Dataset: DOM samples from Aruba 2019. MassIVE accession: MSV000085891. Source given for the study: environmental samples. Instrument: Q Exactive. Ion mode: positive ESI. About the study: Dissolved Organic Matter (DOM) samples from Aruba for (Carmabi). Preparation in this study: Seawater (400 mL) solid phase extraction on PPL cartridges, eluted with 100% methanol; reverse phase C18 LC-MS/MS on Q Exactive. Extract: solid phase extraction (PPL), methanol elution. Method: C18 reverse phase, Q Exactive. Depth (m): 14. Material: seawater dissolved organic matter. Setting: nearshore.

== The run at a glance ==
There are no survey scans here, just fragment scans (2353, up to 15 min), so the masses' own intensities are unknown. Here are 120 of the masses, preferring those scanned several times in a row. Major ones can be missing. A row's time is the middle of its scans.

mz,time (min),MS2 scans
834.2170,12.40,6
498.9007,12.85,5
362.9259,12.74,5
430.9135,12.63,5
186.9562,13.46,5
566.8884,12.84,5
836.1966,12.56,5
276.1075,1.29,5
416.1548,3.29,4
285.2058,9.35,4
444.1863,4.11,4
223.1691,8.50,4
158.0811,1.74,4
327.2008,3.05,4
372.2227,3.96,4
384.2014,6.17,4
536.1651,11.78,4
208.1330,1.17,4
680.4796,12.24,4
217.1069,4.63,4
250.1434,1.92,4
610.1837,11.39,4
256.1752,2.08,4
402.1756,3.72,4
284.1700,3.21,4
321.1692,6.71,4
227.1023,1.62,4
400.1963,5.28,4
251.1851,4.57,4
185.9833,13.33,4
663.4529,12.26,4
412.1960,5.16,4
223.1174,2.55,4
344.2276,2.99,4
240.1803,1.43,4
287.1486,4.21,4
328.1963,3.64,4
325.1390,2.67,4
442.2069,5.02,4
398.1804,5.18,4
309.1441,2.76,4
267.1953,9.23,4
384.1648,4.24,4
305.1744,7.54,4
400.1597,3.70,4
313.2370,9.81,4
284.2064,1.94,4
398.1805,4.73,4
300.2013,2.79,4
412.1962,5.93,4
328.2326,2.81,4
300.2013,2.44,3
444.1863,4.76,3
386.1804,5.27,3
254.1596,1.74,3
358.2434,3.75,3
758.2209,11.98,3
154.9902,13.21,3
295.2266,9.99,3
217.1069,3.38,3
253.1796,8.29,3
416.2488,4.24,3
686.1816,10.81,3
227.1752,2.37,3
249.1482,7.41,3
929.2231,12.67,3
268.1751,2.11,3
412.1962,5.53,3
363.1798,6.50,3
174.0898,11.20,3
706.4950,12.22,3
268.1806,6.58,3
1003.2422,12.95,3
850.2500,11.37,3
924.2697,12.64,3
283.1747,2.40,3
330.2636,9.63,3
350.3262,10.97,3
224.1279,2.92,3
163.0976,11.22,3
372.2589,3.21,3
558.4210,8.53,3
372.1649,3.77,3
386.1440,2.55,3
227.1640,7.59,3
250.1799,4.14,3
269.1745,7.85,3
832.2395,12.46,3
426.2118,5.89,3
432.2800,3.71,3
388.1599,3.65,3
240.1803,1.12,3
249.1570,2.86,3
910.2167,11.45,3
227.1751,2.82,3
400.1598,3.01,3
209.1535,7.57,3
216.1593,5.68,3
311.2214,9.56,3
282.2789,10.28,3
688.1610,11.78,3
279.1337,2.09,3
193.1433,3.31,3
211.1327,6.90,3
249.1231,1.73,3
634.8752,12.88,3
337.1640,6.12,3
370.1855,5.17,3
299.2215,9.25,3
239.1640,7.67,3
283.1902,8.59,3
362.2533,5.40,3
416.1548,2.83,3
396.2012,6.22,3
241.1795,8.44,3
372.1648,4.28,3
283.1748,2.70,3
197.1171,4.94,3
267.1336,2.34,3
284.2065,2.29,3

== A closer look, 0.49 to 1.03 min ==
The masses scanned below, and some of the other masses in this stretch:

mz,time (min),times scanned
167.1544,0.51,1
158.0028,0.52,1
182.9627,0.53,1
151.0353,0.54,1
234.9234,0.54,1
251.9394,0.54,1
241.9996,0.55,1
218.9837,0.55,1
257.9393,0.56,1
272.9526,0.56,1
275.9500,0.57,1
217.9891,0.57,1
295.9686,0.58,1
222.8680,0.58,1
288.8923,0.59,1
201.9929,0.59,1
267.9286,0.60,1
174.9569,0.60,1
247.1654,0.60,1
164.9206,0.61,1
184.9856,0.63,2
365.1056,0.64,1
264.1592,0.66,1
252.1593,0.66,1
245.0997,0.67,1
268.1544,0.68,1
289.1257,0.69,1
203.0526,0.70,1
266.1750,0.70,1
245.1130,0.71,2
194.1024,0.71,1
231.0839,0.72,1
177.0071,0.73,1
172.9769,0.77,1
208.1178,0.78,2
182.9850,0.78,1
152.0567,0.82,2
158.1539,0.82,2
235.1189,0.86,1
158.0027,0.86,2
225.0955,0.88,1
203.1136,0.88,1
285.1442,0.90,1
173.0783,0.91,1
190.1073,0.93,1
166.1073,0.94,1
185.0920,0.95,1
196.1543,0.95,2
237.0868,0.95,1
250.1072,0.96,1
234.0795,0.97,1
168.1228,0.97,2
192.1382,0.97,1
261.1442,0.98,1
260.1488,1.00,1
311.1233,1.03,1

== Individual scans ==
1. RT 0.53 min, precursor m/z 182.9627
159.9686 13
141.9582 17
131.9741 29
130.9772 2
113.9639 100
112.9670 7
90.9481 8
Likely inorganic or metal-containing ion.

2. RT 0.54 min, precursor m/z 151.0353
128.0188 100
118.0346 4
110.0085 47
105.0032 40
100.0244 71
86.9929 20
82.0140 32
Probably not a sample metabolite as such: magnesium adduct ion, MgC5H7N2O2+.

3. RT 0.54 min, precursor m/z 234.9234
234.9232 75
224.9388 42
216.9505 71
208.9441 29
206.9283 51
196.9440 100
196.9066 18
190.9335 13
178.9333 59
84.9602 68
Likely inorganic or metal-containing ion.

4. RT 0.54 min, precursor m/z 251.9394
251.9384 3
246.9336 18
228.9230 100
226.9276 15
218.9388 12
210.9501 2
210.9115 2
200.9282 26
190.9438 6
Likely inorganic or metal-containing ion.

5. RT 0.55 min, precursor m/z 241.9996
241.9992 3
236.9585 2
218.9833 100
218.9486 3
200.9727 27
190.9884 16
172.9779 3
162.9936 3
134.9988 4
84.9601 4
Likely inorganic or metal-containing ion.

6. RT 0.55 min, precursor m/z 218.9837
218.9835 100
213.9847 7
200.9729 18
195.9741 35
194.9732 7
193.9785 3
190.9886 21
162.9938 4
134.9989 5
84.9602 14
Likely inorganic or metal-containing ion.

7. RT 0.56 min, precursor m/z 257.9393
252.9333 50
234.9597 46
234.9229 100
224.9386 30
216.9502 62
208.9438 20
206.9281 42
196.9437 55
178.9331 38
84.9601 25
Likely inorganic or metal-containing ion.

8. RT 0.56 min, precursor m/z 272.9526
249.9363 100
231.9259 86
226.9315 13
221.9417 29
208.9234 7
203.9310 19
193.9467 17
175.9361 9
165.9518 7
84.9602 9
Likely inorganic or metal-containing ion.

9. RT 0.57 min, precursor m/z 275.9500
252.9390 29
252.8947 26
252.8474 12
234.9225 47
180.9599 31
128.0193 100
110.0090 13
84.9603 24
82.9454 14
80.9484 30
Likely inorganic or metal-containing ion.

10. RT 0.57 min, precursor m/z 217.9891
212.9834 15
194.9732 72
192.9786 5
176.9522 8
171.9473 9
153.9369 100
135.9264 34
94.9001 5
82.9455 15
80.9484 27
Likely inorganic or metal-containing ion. A better scan would help confirm this.

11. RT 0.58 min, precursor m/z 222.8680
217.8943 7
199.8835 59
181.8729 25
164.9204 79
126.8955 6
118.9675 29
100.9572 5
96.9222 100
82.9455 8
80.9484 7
Likely inorganic or metal-containing ion.

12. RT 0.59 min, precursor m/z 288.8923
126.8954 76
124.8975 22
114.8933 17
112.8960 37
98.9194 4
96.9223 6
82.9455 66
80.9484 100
Likely inorganic or metal-containing ion.

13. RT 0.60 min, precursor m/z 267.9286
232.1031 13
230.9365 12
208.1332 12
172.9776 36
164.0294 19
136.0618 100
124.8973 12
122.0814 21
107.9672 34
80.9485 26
No confident formula. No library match.

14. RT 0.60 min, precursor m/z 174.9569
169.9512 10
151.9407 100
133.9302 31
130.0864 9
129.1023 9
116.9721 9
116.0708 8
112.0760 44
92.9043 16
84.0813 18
Likely inorganic or metal-containing ion. A better scan would help confirm this.

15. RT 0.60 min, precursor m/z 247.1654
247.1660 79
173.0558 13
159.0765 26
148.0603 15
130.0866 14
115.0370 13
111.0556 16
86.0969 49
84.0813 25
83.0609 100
Tentative composition C11H23N2O4+.
Fragment ions: 83.0609: C4H7N2+; 84.0813: C5H10N+; 86.0969: C5H12N+; 111.0556: C5H7N2O+; 130.0866: C6H12NO2+; 148.0603: C5H10NO4+ (C6H13N lost); 159.0765: C6H11N2O3+ (C5H12O lost); 247.1660: C11H23N2O4+ (precursor)

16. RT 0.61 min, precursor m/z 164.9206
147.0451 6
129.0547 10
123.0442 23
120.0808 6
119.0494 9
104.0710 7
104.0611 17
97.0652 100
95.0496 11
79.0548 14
No confident formula. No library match.

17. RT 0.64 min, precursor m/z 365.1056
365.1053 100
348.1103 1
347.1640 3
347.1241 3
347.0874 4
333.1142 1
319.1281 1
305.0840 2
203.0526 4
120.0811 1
Neutral losses: C6H10O5 to 203.0526. By mass alone: 120.0811 C8H10N+. Possible markers: 120.0811 (phenylalanine immonium). No confident formula. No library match.

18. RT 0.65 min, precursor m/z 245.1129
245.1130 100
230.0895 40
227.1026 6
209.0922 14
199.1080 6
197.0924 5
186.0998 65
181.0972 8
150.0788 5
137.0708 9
Likely Palythine, COC1=C(NCC(=O)O)CC(O)(CO)CC1=N (C10H16N2O5, [M+H]+). Likely class: Carboxylic acids and derivatives.
Fragment ions: 137.0708: C7H9N2O+; 181.0972: C9H13N2O2+ (CH2O2 + H2O lost); 197.0924: C9H13N2O3+ (CH4O2 lost); 199.1080: C9H15N2O3+ (CH2O2 lost); 209.0922: C10H13N2O3+ (2 H2O lost); 227.1026: C10H15N2O4+ (H2O lost); 230.0895: C9H14N2O5+•; 245.1130: C10H17N2O5+ (precursor)
Candidates for C10H16N2O5 [M+H]+, with the chance of each: Palythine, COC1=C(NCC(=O)O)CC(O)(CO)CC1=N: 78%; other: 22%

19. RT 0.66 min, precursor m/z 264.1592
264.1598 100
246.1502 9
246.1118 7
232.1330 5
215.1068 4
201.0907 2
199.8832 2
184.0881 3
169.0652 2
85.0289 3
Composition C15H22NO3+; not identified further.
Fragment ions: 85.0289: C4H5O2+; 169.0652: C12H9O+; 184.0881: C13H12O+•; 201.0907: C13H13O2+; 215.1068: C14H15O2+; 232.1330: C14H18NO2+ (CH4O lost); 246.1502: C15H20NO2+ (H2O lost); 264.1598: C15H22NO3+ (precursor)

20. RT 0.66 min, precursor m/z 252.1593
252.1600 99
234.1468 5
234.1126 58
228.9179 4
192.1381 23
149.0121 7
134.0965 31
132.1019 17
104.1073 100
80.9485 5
Composition C14H22NO3+; not identified further.
Fragment ions: 104.1073: C5H14NO+; 132.1019: C6H14NO2+; 134.0965: C9H12N+; 192.1381: C12H18NO+ (C2H4O2 lost); 252.1600: C14H22NO3+ (precursor)

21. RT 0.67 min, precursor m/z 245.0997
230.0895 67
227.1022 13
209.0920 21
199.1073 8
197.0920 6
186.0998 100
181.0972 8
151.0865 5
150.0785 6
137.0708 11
By mass alone: 151.0865 C8H11N2O+, 137.0708 C7H9N2O+. No confident formula. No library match.

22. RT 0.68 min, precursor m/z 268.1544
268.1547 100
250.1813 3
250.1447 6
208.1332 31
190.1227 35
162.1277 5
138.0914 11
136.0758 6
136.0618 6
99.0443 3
Ion C14H22NO4+, likely [M+H]+ of C14H21NO4; structure open.
Fragment ions: 99.0443: C5H7O2+; 136.0758: C8H10NO+; 138.0914: C8H12NO+; 162.1277: C11H16N+; 190.1227: C12H16NO+ (C2H6O3 lost); 208.1332: C12H18NO2+ (C2H4O2 lost); 250.1447: C14H20NO3+ (H2O lost); 268.1547: C14H22NO4+ (precursor)

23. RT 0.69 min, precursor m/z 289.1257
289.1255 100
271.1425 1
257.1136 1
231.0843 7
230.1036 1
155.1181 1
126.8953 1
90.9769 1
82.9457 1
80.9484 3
By mass alone: 155.1181 C8H15N2O+. No confident formula. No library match.

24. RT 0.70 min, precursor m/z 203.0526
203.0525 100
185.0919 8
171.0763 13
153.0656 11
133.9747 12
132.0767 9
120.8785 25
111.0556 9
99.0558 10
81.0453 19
By mass alone: 111.0556 C5H7N2O+, 99.0558 C4H7N2O+, 81.0453 C4H5N2+. No confident formula. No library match.

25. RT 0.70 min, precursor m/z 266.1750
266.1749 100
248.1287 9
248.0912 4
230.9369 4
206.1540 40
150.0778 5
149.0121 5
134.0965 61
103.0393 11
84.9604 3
Ion C15H24NO3+, likely [M+H]+ of C15H23NO3; structure open.
Fragment ions: 103.0393: C4H7O3+; 134.0965: C9H12N+; 206.1540: C13H20NO+ (C2H4O2 lost); 266.1749: C15H24NO3+ (precursor)

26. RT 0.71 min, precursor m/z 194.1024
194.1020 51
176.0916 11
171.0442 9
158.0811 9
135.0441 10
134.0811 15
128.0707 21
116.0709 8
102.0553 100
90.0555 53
Tentatively CC(NCC(O)C(O)CO)C(=O)O or a related isomer (C7H15NO5, [M+H]+). Likely class: Carboxylic acids and derivatives.
Fragment ions: 90.0555: C3H8NO2+; 102.0553: C4H8NO2+ (C3H8O3 lost); 116.0709: C5H10NO2+ (C2H6O3 lost); 128.0707: C6H10NO2+; 134.0811: C5H12NO3+ (C2H4O2 lost); 158.0811: C7H12NO3+ (2 H2O lost); 176.0916: C7H14NO4+ (H2O lost); 194.1020: C7H16NO5+ (precursor)
Candidates for C7H15NO5 [M+H]+, with the chance of each: CC(NCC(O)C(O)CO)C(=O)O: 49%; other: 51%

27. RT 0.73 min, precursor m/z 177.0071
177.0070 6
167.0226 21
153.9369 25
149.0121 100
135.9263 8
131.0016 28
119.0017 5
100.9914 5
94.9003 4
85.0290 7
Likely metal adduct ion.

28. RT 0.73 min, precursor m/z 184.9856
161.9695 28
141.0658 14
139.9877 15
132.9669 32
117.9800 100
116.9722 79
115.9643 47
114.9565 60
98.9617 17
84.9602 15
Likely inorganic or metal-containing ion.

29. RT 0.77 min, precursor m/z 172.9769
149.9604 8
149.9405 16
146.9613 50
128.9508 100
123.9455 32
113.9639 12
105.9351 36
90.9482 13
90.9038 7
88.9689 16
Likely inorganic or metal-containing ion.

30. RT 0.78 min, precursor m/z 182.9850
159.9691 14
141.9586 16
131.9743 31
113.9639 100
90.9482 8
Likely inorganic or metal-containing ion.

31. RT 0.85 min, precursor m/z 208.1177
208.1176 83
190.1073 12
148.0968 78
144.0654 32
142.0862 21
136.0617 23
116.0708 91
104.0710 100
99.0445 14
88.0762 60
Composition C8H18NO5+; not identified further.
Fragment ions: 88.0762: C4H10NO+; 99.0445: C5H7O2+; 104.0710: C4H10NO2+; 116.0708: C5H10NO2+ (C3H8O3 lost); 142.0862: C7H12NO2+; 144.0654: C6H10NO3+; 148.0968: C6H14NO3+ (C2H4O2 lost); 190.1073: C8H16NO4+ (H2O lost); 208.1176: C8H18NO5+ (precursor)

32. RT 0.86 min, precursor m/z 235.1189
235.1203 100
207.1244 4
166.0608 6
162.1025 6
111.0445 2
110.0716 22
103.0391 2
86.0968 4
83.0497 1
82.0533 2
Composition C11H15N4O2+; not identified further. Likely class: Carboxylic acids and derivatives.
Fragment ions: 83.0497: C5H7O+; 86.0968: C5H12N+; 110.0716: C5H8N3+; 111.0445: C6H7O2+; 162.1025: C9H12N3+ (C2H3NO2 lost); 166.0608: C7H8N3O2+ (C4H7N lost); 207.1244: C10H15N4O+ (CO lost); 235.1203: C11H15N4O2+ (precursor)

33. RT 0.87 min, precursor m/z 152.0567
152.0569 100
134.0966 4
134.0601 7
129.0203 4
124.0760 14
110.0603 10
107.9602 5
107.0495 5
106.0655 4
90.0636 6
Tentative composition C5H6N5O+.

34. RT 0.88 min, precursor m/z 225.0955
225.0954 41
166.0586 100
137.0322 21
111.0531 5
Ion C7H14N4NaO3+, likely [M+Na]+ of C7H14N4O3; structure open.
Fragment ions: 111.0531: C3H8N2NaO+; 137.0322: C4H6N2NaO2+ (C3H8N2O lost); 166.0586: C5H9N3NaO2+ (C2H5NO lost); 225.0954: C7H14N4NaO3+ (precursor)

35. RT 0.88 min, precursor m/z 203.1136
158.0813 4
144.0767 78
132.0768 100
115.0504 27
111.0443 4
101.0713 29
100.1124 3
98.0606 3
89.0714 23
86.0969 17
Elutes with scan 34, and together they fit one molecule, C7H14N4O3, as [M+Na]+ there and [M+H]+ here. That would make the ion C7H15N4O3+.
Fragment ions: 86.0969: C5H12N+; 89.0714: C3H9N2O+; 101.0713: C4H9N2O+; 115.0504: C4H7N2O2+ (C3H8N2O lost); 132.0768: C4H10N3O2+ (C3H5NO lost); 144.0767: C5H10N3O2+ (C2H5NO lost)

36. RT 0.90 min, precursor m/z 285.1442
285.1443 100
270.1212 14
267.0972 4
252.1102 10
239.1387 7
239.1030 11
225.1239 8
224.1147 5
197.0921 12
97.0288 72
Ion C13H21N2O5+, likely [M+H]+ of C13H20N2O5; structure open. Likely class: Carboxylic acids and derivatives.
Fragment ions: 97.0288: C5H5O2+; 197.0921: C9H13N2O3+ (C4H8O2 lost); 225.1239: C11H17N2O3+ (C2H4O2 lost); 239.1030: C11H15N2O4+ (C2H6O lost); 239.1387: C12H19N2O3+ (CH2O2 lost); 252.1102: C12H16N2O4+•; 270.1212: C12H18N2O5+•; 285.1443: C13H21N2O5+ (precursor)
Candidates for C13H20N2O5 [M+H]+, with the chance of each: Palythene, CC=CNC1=C(OC)C(=NCC(=O)O)CC(O)(CO)C1: 30%; other: 70%

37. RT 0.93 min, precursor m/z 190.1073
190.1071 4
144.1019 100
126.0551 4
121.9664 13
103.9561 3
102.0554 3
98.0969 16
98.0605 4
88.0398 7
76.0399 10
Composition C8H16NO4+; not identified further. Likely class: Carboxylic acids and derivatives.
Fragment ions: 76.0399: C2H6NO2+; 88.0398: C3H6NO2+; 98.0969: C6H12N+ (C2H4O4 lost); 126.0551: C6H8NO2+; 144.1019: C7H14NO2+ (CH2O2 lost); 190.1071: C8H16NO4+ (precursor)

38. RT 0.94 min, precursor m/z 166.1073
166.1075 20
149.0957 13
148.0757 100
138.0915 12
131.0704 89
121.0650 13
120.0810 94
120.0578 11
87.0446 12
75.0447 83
Tentative composition C6H16NO4+.

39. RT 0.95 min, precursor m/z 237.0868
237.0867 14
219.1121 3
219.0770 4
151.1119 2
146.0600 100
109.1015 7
Composition C11H13N2O4+; not identified further.
Fragment ions: 109.1015: C8H13+; 146.0600: C9H8NO+ (C2H5NO3 lost); 219.0770: C11H11N2O3+ (H2O lost); 237.0867: C11H13N2O4+ (precursor)
Candidates for C11H12N2O4 [M+H]+, with the chance of each: 3-(3-hydroxy-2-oxo-2,3-dihydro-1H-indol-3-yl)-alanine, NC(CC1(O)C(=O)Nc2ccccc21)C(=O)O: 34%; O=C(O)C(Cc1c[nH]c2ccc(O)cc12)NO: 6%; Formylkynurenine, NC(CC(=O)c1ccccc1NC=O)C(=O)O: 4%; other: 56%

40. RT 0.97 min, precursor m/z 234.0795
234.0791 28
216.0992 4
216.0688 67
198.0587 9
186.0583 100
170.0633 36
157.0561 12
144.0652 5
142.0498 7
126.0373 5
Tentative composition C9H16NO4S+.
Fragment ions: 126.0373: C6H8NS+; 142.0498: C6H8NO3+ (C3H8OS lost); 144.0652: C6H10NO3+ (C3H6OS lost); 170.0633: C8H12NOS+ (CH2O2 + H2O lost); 186.0583: C8H12NO2S+ (CH4O2 lost); 198.0587: C9H12NO2S+ (2 H2O lost); 216.0688: C9H14NO3S+ (H2O lost); 234.0791: C9H16NO4S+ (precursor)

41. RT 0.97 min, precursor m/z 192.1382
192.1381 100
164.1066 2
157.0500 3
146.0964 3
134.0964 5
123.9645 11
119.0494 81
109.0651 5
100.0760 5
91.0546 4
Composition C12H18NO+; not identified further. Likely class: Benzene and substituted derivatives.
Fragment ions: 91.0546: C7H7+; 100.0760: C5H10NO+ (C7H8 lost); 109.0651: C7H9O+ (C5H9N lost); 119.0494: C8H7O+ (C4H11N lost); 134.0964: C9H12N+ (C3H6O lost); 192.1381: C12H18NO+ (precursor)

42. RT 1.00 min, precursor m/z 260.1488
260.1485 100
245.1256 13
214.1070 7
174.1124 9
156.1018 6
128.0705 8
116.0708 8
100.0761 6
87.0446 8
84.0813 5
Composition C12H22NO5+; not identified further.
Fragment ions: 84.0813: C5H10N+; 87.0446: C4H7O2+; 100.0761: C5H10NO+; 116.0708: C5H10NO2+; 128.0705: C6H10NO2+; 156.1018: C8H14NO2+; 174.1124: C8H16NO3+ (C4H6O2 lost); 214.1070: C10H16NO4+ (C2H6O lost); 260.1485: C12H22NO5+ (precursor)

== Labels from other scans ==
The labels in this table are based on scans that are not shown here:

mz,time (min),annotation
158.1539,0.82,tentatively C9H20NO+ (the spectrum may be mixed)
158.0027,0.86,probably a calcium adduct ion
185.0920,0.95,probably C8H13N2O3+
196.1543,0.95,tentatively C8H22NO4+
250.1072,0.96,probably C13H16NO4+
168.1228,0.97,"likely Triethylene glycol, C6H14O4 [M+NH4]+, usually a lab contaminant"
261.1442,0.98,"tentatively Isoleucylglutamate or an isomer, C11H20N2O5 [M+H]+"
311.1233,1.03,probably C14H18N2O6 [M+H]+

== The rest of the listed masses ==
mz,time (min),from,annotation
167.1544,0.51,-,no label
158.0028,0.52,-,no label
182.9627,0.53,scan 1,probably an inorganic or metal-containing ion
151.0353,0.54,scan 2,probably a magnesium adduct ion
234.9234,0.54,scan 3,probably an inorganic or metal-containing ion
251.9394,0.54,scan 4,probably an inorganic or metal-containing ion
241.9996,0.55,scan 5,probably an inorganic or metal-containing ion
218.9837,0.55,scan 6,probably an inorganic or metal-containing ion
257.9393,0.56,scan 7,probably an inorganic or metal-containing ion
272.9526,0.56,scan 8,probably an inorganic or metal-containing ion
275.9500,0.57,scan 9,probably an inorganic or metal-containing ion
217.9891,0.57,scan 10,probably an inorganic or metal-containing ion
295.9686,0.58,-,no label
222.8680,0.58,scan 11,probably an inorganic or metal-containing ion
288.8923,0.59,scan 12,probably an inorganic or metal-containing ion
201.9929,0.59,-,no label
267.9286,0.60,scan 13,no label
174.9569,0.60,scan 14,probably an inorganic or metal-containing ion
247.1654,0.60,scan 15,tentatively C11H23N2O4+
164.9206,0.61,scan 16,no label
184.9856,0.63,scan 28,probably an inorganic or metal-containing ion
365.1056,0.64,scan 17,no label
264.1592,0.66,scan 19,C15H22NO3+
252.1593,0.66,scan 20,C14H22NO3+
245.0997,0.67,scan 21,no label
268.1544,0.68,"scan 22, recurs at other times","probably C14H21NO4 [M+H]+ (perhaps background, or a peak's tail)"
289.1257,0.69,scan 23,no label
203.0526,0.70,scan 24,no label
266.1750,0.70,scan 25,probably C15H23NO3 [M+H]+
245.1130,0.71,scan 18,"likely Palythine, C10H16N2O5 [M+H]+"
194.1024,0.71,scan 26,"tentatively CC(NCC(O)C(O)CO)C(=O)O or an isomer, C7H15NO5 [M+H]+"
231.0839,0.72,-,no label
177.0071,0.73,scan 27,probably a metal adduct ion
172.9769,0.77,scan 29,probably an inorganic or metal-containing ion
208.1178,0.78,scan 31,C8H18NO5+
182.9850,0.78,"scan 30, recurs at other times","probably an inorganic or metal-containing ion (perhaps background, or a peak's tail)"
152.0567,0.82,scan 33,tentatively C5H6N5O+
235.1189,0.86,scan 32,C11H15N4O2+
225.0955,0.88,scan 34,probably C7H14N4O3 [M+Na]+
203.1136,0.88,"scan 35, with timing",probably [M+H]+ of the molecule that gives 225.0955 (C7H14N4O3)
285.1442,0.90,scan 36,probably C13H20N2O5 [M+H]+
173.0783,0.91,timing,"probably [M+Na]+ of the molecule that gives 168.1228 (likely Triethylene glycol), usually a lab contaminant"
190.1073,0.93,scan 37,C8H16NO4+
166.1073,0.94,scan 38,tentatively C6H16NO4+
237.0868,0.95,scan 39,C11H13N2O4+
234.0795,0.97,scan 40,tentatively C9H16NO4S+
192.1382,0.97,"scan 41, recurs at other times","C12H18NO+ (perhaps background, or a peak's tail)"
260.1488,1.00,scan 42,C12H22NO5+

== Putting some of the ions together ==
- At 0.88 min, 2 masses probably come from one molecule, C7H14N4O3: 225.0955 [M+Na]+ and 203.1136 [M+H]+.
- At 0.97 min, 2 masses probably come from one molecule, likely Triethylene glycol (C6H14O4), usually a lab contaminant: 168.1228 [M+NH4]+ and 173.0783 [M+Na]+.